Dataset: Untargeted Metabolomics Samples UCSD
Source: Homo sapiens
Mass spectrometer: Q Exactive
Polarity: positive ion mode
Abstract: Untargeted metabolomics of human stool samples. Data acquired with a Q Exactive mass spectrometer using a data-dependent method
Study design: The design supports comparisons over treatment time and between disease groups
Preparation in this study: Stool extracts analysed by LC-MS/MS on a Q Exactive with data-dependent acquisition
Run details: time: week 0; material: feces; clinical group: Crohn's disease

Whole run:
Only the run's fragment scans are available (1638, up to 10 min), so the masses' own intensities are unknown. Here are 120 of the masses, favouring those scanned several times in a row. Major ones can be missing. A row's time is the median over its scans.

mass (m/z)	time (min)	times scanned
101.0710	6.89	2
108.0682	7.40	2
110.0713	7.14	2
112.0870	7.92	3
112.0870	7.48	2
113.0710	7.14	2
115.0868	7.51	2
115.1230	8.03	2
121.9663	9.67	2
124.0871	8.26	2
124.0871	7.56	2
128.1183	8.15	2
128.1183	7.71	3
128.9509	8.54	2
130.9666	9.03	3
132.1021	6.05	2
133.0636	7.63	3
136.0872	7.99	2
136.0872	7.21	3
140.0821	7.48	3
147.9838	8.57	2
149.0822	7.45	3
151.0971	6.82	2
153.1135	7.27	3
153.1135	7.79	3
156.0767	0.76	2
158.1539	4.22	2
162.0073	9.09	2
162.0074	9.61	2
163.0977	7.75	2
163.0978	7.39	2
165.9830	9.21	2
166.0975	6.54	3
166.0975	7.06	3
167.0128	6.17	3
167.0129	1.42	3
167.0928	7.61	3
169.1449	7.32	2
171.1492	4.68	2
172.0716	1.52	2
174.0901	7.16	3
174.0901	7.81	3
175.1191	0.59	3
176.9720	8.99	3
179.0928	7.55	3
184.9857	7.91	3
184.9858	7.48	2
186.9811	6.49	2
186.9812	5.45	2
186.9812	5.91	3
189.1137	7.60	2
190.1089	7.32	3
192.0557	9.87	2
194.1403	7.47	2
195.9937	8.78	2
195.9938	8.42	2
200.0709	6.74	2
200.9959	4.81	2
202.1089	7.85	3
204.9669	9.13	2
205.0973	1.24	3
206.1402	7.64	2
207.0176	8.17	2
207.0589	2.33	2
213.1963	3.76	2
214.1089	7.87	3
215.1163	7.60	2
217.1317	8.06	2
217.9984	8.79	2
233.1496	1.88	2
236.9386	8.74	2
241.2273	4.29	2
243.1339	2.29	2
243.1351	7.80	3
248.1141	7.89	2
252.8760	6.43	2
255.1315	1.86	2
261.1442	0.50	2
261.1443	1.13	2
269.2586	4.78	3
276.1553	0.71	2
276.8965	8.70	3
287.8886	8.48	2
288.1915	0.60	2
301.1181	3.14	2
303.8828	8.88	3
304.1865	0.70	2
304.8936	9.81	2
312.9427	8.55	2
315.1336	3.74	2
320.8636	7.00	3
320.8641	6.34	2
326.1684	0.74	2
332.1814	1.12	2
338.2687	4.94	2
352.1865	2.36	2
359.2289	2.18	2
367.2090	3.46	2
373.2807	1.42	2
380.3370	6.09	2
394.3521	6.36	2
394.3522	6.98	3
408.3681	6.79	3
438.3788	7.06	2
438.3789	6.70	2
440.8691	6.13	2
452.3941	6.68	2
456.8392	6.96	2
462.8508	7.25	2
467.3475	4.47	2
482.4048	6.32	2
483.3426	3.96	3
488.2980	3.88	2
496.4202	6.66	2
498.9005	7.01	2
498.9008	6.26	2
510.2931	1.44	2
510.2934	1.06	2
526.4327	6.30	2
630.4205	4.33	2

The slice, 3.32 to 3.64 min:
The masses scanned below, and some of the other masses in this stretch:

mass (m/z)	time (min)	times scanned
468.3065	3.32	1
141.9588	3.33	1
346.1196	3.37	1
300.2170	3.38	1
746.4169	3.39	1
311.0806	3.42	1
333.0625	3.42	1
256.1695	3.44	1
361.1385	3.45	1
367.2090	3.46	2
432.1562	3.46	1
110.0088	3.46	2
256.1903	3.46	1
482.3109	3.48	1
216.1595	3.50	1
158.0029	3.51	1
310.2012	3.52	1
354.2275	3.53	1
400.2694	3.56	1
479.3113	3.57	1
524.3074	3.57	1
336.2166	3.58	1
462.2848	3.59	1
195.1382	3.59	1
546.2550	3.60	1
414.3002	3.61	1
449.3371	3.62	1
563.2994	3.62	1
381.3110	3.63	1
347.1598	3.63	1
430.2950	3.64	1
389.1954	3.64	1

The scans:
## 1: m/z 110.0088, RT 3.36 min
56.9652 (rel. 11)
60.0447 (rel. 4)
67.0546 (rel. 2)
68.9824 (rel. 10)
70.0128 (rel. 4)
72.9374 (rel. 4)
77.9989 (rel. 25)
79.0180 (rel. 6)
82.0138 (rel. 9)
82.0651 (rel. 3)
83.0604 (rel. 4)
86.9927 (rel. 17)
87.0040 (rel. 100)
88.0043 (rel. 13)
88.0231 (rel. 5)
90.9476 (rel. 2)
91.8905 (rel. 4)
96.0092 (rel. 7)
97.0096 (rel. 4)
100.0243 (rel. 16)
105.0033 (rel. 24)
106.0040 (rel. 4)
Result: Likely magnesium adduct ion: MgC3H4NO2+.

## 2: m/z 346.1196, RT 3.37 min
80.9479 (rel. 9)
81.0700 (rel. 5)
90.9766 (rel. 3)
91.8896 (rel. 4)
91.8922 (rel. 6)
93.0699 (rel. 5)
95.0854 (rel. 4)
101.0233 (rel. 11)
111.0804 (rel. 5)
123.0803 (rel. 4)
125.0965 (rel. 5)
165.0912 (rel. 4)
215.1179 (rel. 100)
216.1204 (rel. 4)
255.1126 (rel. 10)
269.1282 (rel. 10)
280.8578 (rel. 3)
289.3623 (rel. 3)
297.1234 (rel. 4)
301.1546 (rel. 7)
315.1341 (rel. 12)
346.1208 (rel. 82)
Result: Fragments with one fitting formula: 125.0965 C8H13O+, 101.0233 C4H5O3+.

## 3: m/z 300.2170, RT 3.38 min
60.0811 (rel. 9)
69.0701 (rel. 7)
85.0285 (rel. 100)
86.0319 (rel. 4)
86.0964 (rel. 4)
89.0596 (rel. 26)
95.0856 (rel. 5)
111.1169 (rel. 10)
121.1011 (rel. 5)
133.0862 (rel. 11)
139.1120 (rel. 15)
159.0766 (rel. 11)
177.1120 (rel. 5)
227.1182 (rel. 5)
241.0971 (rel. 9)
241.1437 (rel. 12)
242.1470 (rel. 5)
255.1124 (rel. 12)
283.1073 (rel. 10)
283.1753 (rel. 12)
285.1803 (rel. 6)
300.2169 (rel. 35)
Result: Lipid: CAR 9:1 (C16H29NO4, [M+H]+).
Peak formulas, by exact mass: 60.0811 C3H10N+ | 69.0701 C5H9+ | 85.0285 C4H5O2+ | 86.0964 C5H12N+ | 95.0856 C7H11+ | 111.1169 C8H15+ (C8H15NO4 lost) | 121.1011 C9H13+ (C7H17NO4 lost) | 139.1120 C9H15O+ (C7H15NO3 lost) | 241.1437 C13H21O4+ (C3H9N lost) | 300.2169 C16H30NO4+ (precursor)

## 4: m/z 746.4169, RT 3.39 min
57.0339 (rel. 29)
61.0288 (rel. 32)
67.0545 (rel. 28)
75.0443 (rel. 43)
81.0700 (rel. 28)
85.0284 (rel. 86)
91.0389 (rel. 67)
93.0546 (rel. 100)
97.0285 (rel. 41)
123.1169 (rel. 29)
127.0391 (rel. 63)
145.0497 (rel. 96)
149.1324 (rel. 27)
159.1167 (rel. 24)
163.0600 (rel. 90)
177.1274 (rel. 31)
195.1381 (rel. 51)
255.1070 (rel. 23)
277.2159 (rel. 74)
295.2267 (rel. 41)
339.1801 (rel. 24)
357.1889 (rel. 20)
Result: Best ion formula, uncertain: C33H64NO17+.
Peak formulas, by exact mass: 57.0339 C3H5O+ | 61.0288 C2H5O2+ | 67.0545 C5H7+ | 75.0443 C3H7O2+ | 81.0700 C6H9+ | 85.0284 C4H5O2+ | 91.0389 C3H7O3+ | 93.0546 C3H9O3+ | 97.0285 C5H5O2+ | 123.1169 C9H15+ | 127.0391 C6H7O3+ | 145.0497 C6H9O4+ | 149.1324 C11H17+ | 159.1167 C12H15+ | 163.0600 C6H11O5+ | 177.1274 C12H17O+ | 195.1381 C12H19O2+ | 255.1070 C9H19O8+ | 277.2159 C18H29O2+ | 295.2267 C18H31O3+ | 339.1801 C18H27O6+

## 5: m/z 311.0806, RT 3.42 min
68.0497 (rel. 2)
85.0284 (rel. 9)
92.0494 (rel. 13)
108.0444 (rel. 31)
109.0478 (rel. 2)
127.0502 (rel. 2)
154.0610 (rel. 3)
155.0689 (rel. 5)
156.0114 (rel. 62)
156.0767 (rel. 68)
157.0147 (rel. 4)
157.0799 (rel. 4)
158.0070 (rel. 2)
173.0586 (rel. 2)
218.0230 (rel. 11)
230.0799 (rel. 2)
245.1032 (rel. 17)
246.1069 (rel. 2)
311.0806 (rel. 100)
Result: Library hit: Sulfadimethoxine; C12H14N4O4S; [M+H]+; COc1cc(NS(=O)(=O)c2ccc(N)cc2)nc(OC)n1. The spectrum does not separate it from Sulfadoxine (COc1ncnc(NS(=O)(=O)c2ccc(N)cc2)c1OC). Belongs to Benzenoids / Benzene and substituted derivatives.
Peak formulas, by exact mass: 92.0494 C6H6N+ | 108.0444 C6H6NO+ | 127.0502 C5H7N2O2+ (C7H8N2O2S lost) | 154.0610 C6H8N3O2+ (C6H7NO2S lost) | 156.0114 C6H6NO2S+ (C6H9N3O2 lost) | 156.0767 C6H10N3O2+ (C6H5NO2S lost) | 218.0230 C6H8N3O4S+ (C6H7N lost) | 245.1032 C12H13N4O2+ (H2O2S lost) | 311.0806 C12H15N4O4S+ (precursor)

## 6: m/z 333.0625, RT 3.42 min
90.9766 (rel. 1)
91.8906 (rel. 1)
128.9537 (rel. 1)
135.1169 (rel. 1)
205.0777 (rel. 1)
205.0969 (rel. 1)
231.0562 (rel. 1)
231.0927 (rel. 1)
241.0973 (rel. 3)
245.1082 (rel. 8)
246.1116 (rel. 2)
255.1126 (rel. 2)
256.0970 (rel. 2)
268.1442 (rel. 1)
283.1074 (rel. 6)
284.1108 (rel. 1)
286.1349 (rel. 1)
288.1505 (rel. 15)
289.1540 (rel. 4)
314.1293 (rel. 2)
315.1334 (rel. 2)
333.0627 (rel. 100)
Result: Appears at about the same time as scan 5, and together they fit one molecule, C12H14N4O4S, as [M+H]+ there and [M+Na]+ here. That would make the ion C12H14N4NaO4S+.

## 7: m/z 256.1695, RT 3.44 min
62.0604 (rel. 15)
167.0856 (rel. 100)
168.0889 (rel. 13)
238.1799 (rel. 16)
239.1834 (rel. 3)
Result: Best ion formula, uncertain: C17H22NO+. Class: Benzene and substituted derivatives.
Peak formulas, by exact mass: 62.0604 C2H8NO+ (C15H14 lost) | 167.0856 C13H11+ (C4H11NO lost)

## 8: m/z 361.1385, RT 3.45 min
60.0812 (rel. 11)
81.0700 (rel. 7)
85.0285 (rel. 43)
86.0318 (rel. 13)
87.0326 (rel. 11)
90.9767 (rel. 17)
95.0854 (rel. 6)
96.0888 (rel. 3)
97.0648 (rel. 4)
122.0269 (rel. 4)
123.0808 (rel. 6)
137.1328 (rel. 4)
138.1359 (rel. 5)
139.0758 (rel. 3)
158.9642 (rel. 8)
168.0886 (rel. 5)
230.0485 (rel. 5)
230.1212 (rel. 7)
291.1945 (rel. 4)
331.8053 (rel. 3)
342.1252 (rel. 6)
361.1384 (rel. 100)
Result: Fragments with one fitting formula: 139.0758 C8H11O2+, 137.1328 C10H17+, 123.0808 C8H11O+, 97.0648 C6H9O+, 95.0854 C7H11+, 85.0285 C4H5O2+, 81.0700 C6H9+, 60.0812 C3H10N+. Commonly read as 85.0285 (the acylcarnitine marker), though other structures fit.

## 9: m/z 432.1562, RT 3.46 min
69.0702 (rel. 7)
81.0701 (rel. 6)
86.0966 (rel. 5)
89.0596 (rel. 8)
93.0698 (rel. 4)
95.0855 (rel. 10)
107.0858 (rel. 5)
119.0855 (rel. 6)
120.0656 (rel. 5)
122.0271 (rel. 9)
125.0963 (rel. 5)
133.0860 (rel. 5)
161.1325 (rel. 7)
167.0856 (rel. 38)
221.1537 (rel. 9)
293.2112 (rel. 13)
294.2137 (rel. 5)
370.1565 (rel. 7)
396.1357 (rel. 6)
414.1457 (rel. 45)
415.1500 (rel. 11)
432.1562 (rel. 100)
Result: [M+H]+ of C21H22FN3O6; best candidate, uncertain: O=C(O)CCC(=O)N1CCN(c2cc3c(cc2F)c(=O)c(C(=O)O)cn3C2CC2)CC1. Class: Quinolines and derivatives. A better scan would help confirm this.
Possible structures for C21H22FN3O6 [M+H]+ (probability): 62% O=C(O)CCC(=O)N1CCN(c2cc3c(cc2F)c(=O)c(C(=O)O)cn3C2CC2)CC1 | 38% none of these
Peak formulas, by exact mass: 69.0702 C5H9+ | 81.0701 C6H9+ | 86.0966 C5H12N+ | 93.0698 C7H9+ | 95.0855 C7H11+ | 119.0855 C9H11+ | 120.0656 C4H10NO3+ | 122.0271 C6H3FN2+• | 125.0963 C8H13O+ | 161.1325 C12H17+ | 167.0856 C13H11+ | 370.1565 C20H21FN3O3+ (CH2O3 lost) | 396.1357 C21H19FN3O4+ (2 H2O lost) | 414.1457 C21H21FN3O5+ (H2O lost) | 432.1562 C21H23FN3O6+ (precursor)

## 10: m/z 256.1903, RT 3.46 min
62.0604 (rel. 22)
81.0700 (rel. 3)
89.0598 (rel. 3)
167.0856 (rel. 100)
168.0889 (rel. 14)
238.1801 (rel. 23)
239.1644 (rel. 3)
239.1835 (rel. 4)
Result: Best ion formula, uncertain: C14H26NO3+. Some main peaks are unassigned, so the spectrum may be mixed.

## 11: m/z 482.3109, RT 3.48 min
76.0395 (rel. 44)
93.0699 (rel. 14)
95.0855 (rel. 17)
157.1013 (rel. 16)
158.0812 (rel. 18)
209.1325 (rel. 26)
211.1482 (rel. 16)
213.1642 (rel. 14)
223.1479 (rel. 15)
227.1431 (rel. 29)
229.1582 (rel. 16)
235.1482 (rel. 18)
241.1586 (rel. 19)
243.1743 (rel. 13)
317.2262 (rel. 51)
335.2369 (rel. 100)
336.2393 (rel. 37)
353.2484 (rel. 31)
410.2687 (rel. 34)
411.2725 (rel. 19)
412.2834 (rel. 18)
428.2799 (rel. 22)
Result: Likely formula C26H43NO7 ([M+H]+, ion C26H44NO7+). Class: Steroids and steroid derivatives.
Possible structures for C26H43NO7 [M+H]+ (probability): 6% CC(CCC(=O)NCC(=O)O)C1CCC2C3C(O)CC4C(O)C(O)CCC4(C)C3CC(O)C12C | 5% CC(CCC(=O)NCC(=O)O)C1CCC2C3C(O)C(O)C4CC(O)CCC4(C)C3CC(O)C12C (in silico) | 3% CC(CCC(=O)NCC(=O)O)C1CCC2C3C(O)CC4CC(O)CC(O)C4(C)C3CC(O)C12C (in silico) | 86% none of these
Peak formulas, by exact mass: 76.0395 C2H6NO2+ | 93.0699 C7H9+ | 95.0855 C7H11+ | 157.1013 C12H13+ | 158.0812 C7H12NO3+ | 209.1325 C16H17+ | 211.1482 C16H19+ | 213.1642 C16H21+ | 223.1479 C17H19+ | 227.1431 C16H19O+ | 229.1582 C16H21O+ | 235.1482 C18H19+ | 241.1586 C17H21O+ | 243.1743 C17H23O+ | 317.2262 C24H29+ | 335.2369 C24H31O+ | 353.2484 C24H33O2+ | 410.2687 C26H36NO3+ | 428.2799 C26H38NO4+ (3 H2O lost)

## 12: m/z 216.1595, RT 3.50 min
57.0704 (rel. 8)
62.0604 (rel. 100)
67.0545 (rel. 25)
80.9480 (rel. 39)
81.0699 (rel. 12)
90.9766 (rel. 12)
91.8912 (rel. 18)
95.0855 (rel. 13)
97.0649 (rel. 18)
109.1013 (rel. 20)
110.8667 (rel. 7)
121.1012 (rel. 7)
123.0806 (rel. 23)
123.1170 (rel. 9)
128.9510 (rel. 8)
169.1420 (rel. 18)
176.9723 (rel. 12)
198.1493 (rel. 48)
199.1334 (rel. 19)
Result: Likely formula C11H21NO3 ([M+H]+, ion C11H22NO3+). Class: Organonitrogen compounds.
Possible structures for C11H21NO3 [M+H]+ (probability): 8% CC(=O)CCCCCCC(=O)NCCO (in silico) | 6% O=CCCCCCCCC(=O)NCCO (in silico) | 3% N-(4-oxo-nonanoyl)-ethanolamine, CCCCCC(=O)CCC(=O)NCCO | 83% none of these
Peak formulas, by exact mass: 57.0704 C4H9+ (C7H13NO3 lost) | 62.0604 C2H8NO+ (C9H14O2 lost) | 67.0545 C5H7+ (C6H15NO3 lost) | 81.0699 C6H9+ (C5H13NO3 lost) | 95.0855 C7H11+ (C4H11NO3 lost) | 97.0649 C6H9O+ (C5H13NO2 lost) | 109.1013 C8H13+ (C3H9NO3 lost) | 121.1012 C9H13+ | 123.0806 C8H11O+ | 123.1170 C9H15+ (C2H7NO3 lost) | 198.1493 C11H20NO2+ (H2O lost) | 199.1334 C11H19O3+ (NH3 lost)

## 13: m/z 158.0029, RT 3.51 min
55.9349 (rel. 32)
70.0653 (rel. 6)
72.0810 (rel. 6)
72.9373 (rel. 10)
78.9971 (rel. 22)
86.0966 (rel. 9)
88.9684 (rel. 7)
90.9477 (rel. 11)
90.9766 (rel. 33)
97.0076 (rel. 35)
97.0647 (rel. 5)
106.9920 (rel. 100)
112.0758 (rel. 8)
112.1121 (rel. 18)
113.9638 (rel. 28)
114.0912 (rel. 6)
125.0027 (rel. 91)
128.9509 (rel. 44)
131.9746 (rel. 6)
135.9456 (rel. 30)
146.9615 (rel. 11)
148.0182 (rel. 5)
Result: Unknown.

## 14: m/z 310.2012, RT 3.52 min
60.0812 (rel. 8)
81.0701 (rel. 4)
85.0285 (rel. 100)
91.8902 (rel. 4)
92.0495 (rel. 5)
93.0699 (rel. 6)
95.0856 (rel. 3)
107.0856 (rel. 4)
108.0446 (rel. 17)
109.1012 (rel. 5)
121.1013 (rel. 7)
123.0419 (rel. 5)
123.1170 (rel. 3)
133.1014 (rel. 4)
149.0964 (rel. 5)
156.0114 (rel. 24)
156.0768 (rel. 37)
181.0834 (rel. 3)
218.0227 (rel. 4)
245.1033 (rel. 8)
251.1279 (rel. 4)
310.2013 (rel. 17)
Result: Fragments are those of a acylcarnitine. Mass fits CAR 10:3, C17H27NO4, as [M+H]+.
Peak formulas, by exact mass: 60.0812 C3H10N+ | 85.0285 C4H5O2+ | 92.0495 C6H6N+ | 93.0699 C7H9+ | 108.0446 C6H6NO+ | 109.1012 C8H13+ | 121.1013 C9H13+ (C8H15NO4 lost) | 149.0964 C10H13O+ (C7H15NO3 lost) | 310.2013 C17H28NO4+ (precursor)

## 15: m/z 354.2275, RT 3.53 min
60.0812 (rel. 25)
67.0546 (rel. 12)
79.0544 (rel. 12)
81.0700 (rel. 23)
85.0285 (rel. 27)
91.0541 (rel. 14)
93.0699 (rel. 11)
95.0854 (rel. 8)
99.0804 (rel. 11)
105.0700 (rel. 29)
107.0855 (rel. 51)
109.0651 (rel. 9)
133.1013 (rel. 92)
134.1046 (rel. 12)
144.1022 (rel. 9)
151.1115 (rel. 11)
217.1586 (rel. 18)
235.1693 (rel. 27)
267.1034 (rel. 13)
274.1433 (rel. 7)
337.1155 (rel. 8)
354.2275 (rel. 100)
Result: Best ion formula, uncertain: C19H32NO5+.
Peak formulas, by exact mass: 60.0812 C3H10N+ | 67.0546 C5H7+ | 79.0544 C6H7+ | 81.0700 C6H9+ | 85.0285 C4H5O2+ | 91.0541 C7H7+ | 93.0699 C7H9+ | 95.0854 C7H11+ | 99.0804 C6H11O+ | 105.0700 C8H9+ | 107.0855 C8H11+ | 109.0651 C7H9O+ | 133.1013 C10H13+ | 144.1022 C7H14NO2+ | 151.1115 C10H15O+ | 217.1586 C15H21O+ (C4H11NO4 lost) | 235.1693 C15H23O2+ (C4H9NO3 lost) | 274.1433 C16H20NO3+ | 354.2275 C19H32NO5+ (precursor)

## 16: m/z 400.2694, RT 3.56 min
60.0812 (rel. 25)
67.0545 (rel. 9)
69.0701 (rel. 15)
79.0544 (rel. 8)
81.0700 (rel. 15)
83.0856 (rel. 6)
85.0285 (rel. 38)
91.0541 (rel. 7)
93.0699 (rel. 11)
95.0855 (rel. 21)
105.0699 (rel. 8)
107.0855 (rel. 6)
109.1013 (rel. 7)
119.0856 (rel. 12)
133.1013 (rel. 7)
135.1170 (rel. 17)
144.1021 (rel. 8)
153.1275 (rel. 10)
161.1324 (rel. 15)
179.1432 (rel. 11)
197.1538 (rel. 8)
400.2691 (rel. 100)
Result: CAR 14:2;O2, C21H37NO6, [M+H]+; acylcarnitine by its class-specific fragments.
Peak formulas, by exact mass: 60.0812 C3H10N+ | 67.0545 C5H7+ | 69.0701 C5H9+ | 79.0544 C6H7+ | 81.0700 C6H9+ | 83.0856 C6H11+ | 85.0285 C4H5O2+ | 91.0541 C7H7+ | 93.0699 C7H9+ | 95.0855 C7H11+ | 105.0699 C8H9+ | 107.0855 C8H11+ | 109.1013 C8H13+ | 119.0856 C9H11+ | 133.1013 C10H13+ | 135.1170 C10H15+ | 144.1021 C7H14NO2+ | 153.1275 C10H17O+ | 161.1324 C12H17+ | 179.1432 C12H19O+ | 197.1538 C12H21O2+ | 400.2691 C21H38NO6+ (precursor)

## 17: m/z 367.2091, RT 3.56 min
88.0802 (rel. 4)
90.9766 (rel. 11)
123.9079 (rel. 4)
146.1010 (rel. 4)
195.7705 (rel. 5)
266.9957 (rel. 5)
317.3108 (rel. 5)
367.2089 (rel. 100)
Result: Best ion formula, uncertain: C18H32NaO6+. A better scan would help confirm this.

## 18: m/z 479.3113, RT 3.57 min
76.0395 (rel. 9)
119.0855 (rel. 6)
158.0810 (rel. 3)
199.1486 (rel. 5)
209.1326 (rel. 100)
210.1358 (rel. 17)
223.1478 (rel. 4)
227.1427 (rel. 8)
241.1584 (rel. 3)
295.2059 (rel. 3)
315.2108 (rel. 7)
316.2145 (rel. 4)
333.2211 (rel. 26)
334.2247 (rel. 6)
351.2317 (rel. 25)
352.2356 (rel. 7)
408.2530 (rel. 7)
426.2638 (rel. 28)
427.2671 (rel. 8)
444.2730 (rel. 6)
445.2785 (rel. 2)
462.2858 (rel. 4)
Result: Likely formula C26H39NO6 ([M+NH4]+, ion C26H43N2O6+). Class: Steroids and steroid derivatives.
Peak formulas, by exact mass: 76.0395 C2H6NO2+ | 119.0855 C9H11+ | 199.1486 C15H19+ | 209.1326 C16H17+ | 227.1427 C16H19O+ | 315.2108 C24H27+ | 333.2211 C24H29O+ | 351.2317 C24H31O2+ | 408.2530 C26H34NO3+ | 426.2638 C26H36NO4+ (2 H2O + NH3 lost) | 462.2858 C26H40NO6+ (NH3 lost)

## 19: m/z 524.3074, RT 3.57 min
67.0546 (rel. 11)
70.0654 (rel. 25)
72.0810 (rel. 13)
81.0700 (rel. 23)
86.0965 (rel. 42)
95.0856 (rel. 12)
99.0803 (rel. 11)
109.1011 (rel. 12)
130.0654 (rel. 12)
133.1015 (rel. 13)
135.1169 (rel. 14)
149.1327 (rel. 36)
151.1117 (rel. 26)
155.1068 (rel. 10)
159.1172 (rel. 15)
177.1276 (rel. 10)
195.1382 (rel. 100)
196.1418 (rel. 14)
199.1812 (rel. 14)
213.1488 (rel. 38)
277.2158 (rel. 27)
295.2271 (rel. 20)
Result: Composition C24H46NO11+; not identified further. Class: Fatty Acyls.
Peak formulas, by exact mass: 67.0546 C5H7+ | 81.0700 C6H9+ | 95.0856 C7H11+ | 99.0803 C6H11O+ | 109.1011 C8H13+ | 133.1015 C10H13+ | 135.1169 C10H15+ | 149.1327 C11H17+ | 151.1117 C10H15O+ | 155.1068 C9H15O2+ | 159.1172 C12H15+ | 177.1276 C12H17O+ | 195.1382 C12H19O2+ | 213.1488 C12H21O3+ | 277.2158 C18H29O2+ | 295.2271 C18H31O3+

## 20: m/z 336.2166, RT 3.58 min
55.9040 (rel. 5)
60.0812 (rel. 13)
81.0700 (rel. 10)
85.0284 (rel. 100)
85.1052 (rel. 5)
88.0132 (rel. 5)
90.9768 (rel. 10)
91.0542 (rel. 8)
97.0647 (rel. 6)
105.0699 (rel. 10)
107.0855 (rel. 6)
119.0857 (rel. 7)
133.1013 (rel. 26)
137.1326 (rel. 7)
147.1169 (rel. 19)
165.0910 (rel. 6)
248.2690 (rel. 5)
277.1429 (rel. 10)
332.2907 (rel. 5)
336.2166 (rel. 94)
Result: Composition C19H30NO4+; not identified further. Class: Fatty Acyls.
Peak formulas, by exact mass: 60.0812 C3H10N+ | 81.0700 C6H9+ | 85.0284 C4H5O2+ | 91.0542 C7H7+ | 97.0647 C6H9O+ | 105.0699 C8H9+ | 107.0855 C8H11+ | 119.0857 C9H11+ | 133.1013 C10H13+ | 137.1326 C10H17+ (C9H13NO4 lost) | 147.1169 C11H15+ (C8H15NO4 lost) | 165.0910 C10H13O2+ (C9H17NO2 lost) | 277.1429 C16H21O4+ (C3H9N lost) | 336.2166 C19H30NO4+ (precursor)

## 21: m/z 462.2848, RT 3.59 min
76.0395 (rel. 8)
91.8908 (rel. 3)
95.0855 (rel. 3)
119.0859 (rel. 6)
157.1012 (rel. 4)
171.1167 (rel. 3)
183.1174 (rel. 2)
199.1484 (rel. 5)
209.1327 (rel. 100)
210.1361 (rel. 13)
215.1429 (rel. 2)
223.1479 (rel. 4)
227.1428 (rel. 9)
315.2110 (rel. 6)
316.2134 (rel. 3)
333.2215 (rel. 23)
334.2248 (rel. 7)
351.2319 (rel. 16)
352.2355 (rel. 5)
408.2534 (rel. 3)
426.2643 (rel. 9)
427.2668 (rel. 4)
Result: Elutes with scan 18, and the two masses fit one molecule, C26H39NO6, as [M+NH4]+ there and [M+H]+ here. So this ion is probably C26H40NO6+.
Peak formulas, by exact mass: 76.0395 C2H6NO2+ | 119.0859 C9H11+ | 157.1012 C12H13+ | 199.1484 C15H19+ | 209.1327 C16H17+ | 223.1479 C17H19+ | 227.1428 C16H19O+ | 315.2110 C24H27+ | 333.2215 C24H29O+ | 351.2319 C24H31O2+ | 426.2643 C26H36NO4+ (2 H2O lost)

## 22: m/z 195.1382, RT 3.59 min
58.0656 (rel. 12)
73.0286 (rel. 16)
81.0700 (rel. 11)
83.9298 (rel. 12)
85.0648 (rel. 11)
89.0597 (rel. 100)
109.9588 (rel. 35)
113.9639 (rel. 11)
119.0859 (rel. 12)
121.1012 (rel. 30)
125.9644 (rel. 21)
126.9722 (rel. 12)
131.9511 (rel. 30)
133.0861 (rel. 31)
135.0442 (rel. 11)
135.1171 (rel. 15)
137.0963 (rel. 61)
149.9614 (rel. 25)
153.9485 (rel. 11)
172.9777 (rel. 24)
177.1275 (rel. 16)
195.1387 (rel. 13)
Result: Likely formula C12H18O2 ([M+H]+, ion C12H19O2+).
Peak formulas, by exact mass: 73.0286 C3H5O2+ (C9H14 lost) | 81.0700 C6H9+ (C6H10O2 lost) | 85.0648 C5H9O+ (C7H10O lost) | 119.0859 C9H11+ (C3H8O2 lost) | 121.1012 C9H13+ (C3H6O2 lost) | 135.1171 C10H15+ (C2H4O2 lost) | 137.0963 C9H13O+ (C3H6O lost) | 177.1275 C12H17O+ (H2O lost) | 195.1387 C12H19O2+ (precursor)

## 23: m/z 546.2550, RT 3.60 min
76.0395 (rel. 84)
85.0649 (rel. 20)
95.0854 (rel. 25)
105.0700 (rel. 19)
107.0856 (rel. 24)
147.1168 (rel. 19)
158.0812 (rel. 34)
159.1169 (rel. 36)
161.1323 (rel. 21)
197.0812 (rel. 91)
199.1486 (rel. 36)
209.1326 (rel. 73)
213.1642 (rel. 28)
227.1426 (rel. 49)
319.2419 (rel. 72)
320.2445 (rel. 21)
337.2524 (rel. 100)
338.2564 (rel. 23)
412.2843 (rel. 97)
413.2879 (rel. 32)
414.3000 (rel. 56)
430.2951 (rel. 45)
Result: Fragments with one fitting formula: 161.1323 C12H17+, 159.1169 C12H15+, 158.0812 C7H12NO3+, 147.1168 C11H15+, 107.0856 C8H11+, 105.0700 C8H9+, 95.0854 C7H11+, 85.0649 C5H9O+, 76.0395 C2H6NO2+.

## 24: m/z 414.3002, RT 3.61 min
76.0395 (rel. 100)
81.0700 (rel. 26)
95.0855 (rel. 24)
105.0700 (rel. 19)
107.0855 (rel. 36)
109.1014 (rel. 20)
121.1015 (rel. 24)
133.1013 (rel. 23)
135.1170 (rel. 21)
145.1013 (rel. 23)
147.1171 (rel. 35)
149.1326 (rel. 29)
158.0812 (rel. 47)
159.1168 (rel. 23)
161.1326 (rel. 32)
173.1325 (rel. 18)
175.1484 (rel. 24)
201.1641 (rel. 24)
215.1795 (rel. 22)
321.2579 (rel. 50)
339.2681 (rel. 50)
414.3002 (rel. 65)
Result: Composition C26H40NO3+; not identified further. Class: Steroids and steroid derivatives. Possibly formed in the source.
Peak formulas, by exact mass: 76.0395 C2H6NO2+ | 81.0700 C6H9+ | 95.0855 C7H11+ | 105.0700 C8H9+ | 107.0855 C8H11+ | 109.1014 C8H13+ | 121.1015 C9H13+ | 133.1013 C10H13+ | 135.1170 C10H15+ | 145.1013 C11H13+ | 147.1171 C11H15+ | 149.1326 C11H17+ | 158.0812 C7H12NO3+ | 159.1168 C12H15+ | 161.1326 C12H17+ | 173.1325 C13H17+ | 175.1484 C13H19+ | 201.1641 C15H21+ | 215.1795 C16H23+ (C10H17NO3 lost) | 321.2579 C24H33+ (C2H7NO3 lost) | 339.2681 C24H35O+ (C2H5NO2 lost) | 414.3002 C26H40NO3+ (precursor)

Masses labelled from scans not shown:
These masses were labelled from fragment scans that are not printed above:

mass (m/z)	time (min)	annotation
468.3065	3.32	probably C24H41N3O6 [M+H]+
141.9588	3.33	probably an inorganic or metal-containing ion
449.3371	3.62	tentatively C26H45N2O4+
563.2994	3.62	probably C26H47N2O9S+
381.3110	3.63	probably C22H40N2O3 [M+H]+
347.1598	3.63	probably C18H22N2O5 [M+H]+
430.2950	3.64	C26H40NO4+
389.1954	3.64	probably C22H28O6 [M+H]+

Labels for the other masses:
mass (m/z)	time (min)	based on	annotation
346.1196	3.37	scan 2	unlabelled
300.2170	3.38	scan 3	CAR 9:1, C16H29NO4 [M+H]+
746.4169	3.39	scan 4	tentatively C33H64NO17+
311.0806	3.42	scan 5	putatively Sulfadimethoxine or an isomer, C12H14N4O4S [M+H]+, often an added standard
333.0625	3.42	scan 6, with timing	probably [M+Na]+ of the molecule that gives 311.0806 (putatively Sulfadimethoxine or an isomer), often an added standard
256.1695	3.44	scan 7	tentatively C17H22NO+
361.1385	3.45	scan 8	unlabelled
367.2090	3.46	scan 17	tentatively C18H32NaO6+
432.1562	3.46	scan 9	tentatively O=C(O)CCC(=O)N1CCN(c2cc3c(cc2F)c(=O)c(C(=O)O)cn3C2CC2)CC1, C21H22FN3O6 [M+H]+
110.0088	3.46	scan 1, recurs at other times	probably a magnesium adduct ion (perhaps background, or a peak's tail)
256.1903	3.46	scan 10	tentatively C14H26NO3+ (the spectrum may be mixed)
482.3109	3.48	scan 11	probably C26H43NO7 [M+H]+
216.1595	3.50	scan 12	probably C11H21NO3 [M+H]+
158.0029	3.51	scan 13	unlabelled
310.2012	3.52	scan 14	CAR 10:3, C17H27NO4 [M+H]+
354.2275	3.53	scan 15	tentatively C19H32NO5+
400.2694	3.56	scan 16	CAR 14:2;O2, C21H37NO6 [M+H]+
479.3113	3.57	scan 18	probably C26H39NO6 [M+NH4]+
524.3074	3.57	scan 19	C24H46NO11+
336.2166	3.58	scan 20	C19H30NO4+
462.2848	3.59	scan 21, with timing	probably [M+H]+ of the molecule that gives 479.3113 (C26H39NO6)
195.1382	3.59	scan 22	probably C12H18O2 [M+H]+
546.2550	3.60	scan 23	unlabelled
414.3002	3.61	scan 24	C26H40NO3+

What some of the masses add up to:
- At 3.42 min, 2 masses probably come from one molecule, putatively Sulfadimethoxine or an isomer (C12H14N4O4S), often an added standard: 311.0806 [M+H]+ and 333.0625 [M+Na]+.
- At 3.57 min, 2 masses probably come from one molecule, C26H39NO6: 479.3113 [M+NH4]+ and 462.2848 [M+H]+.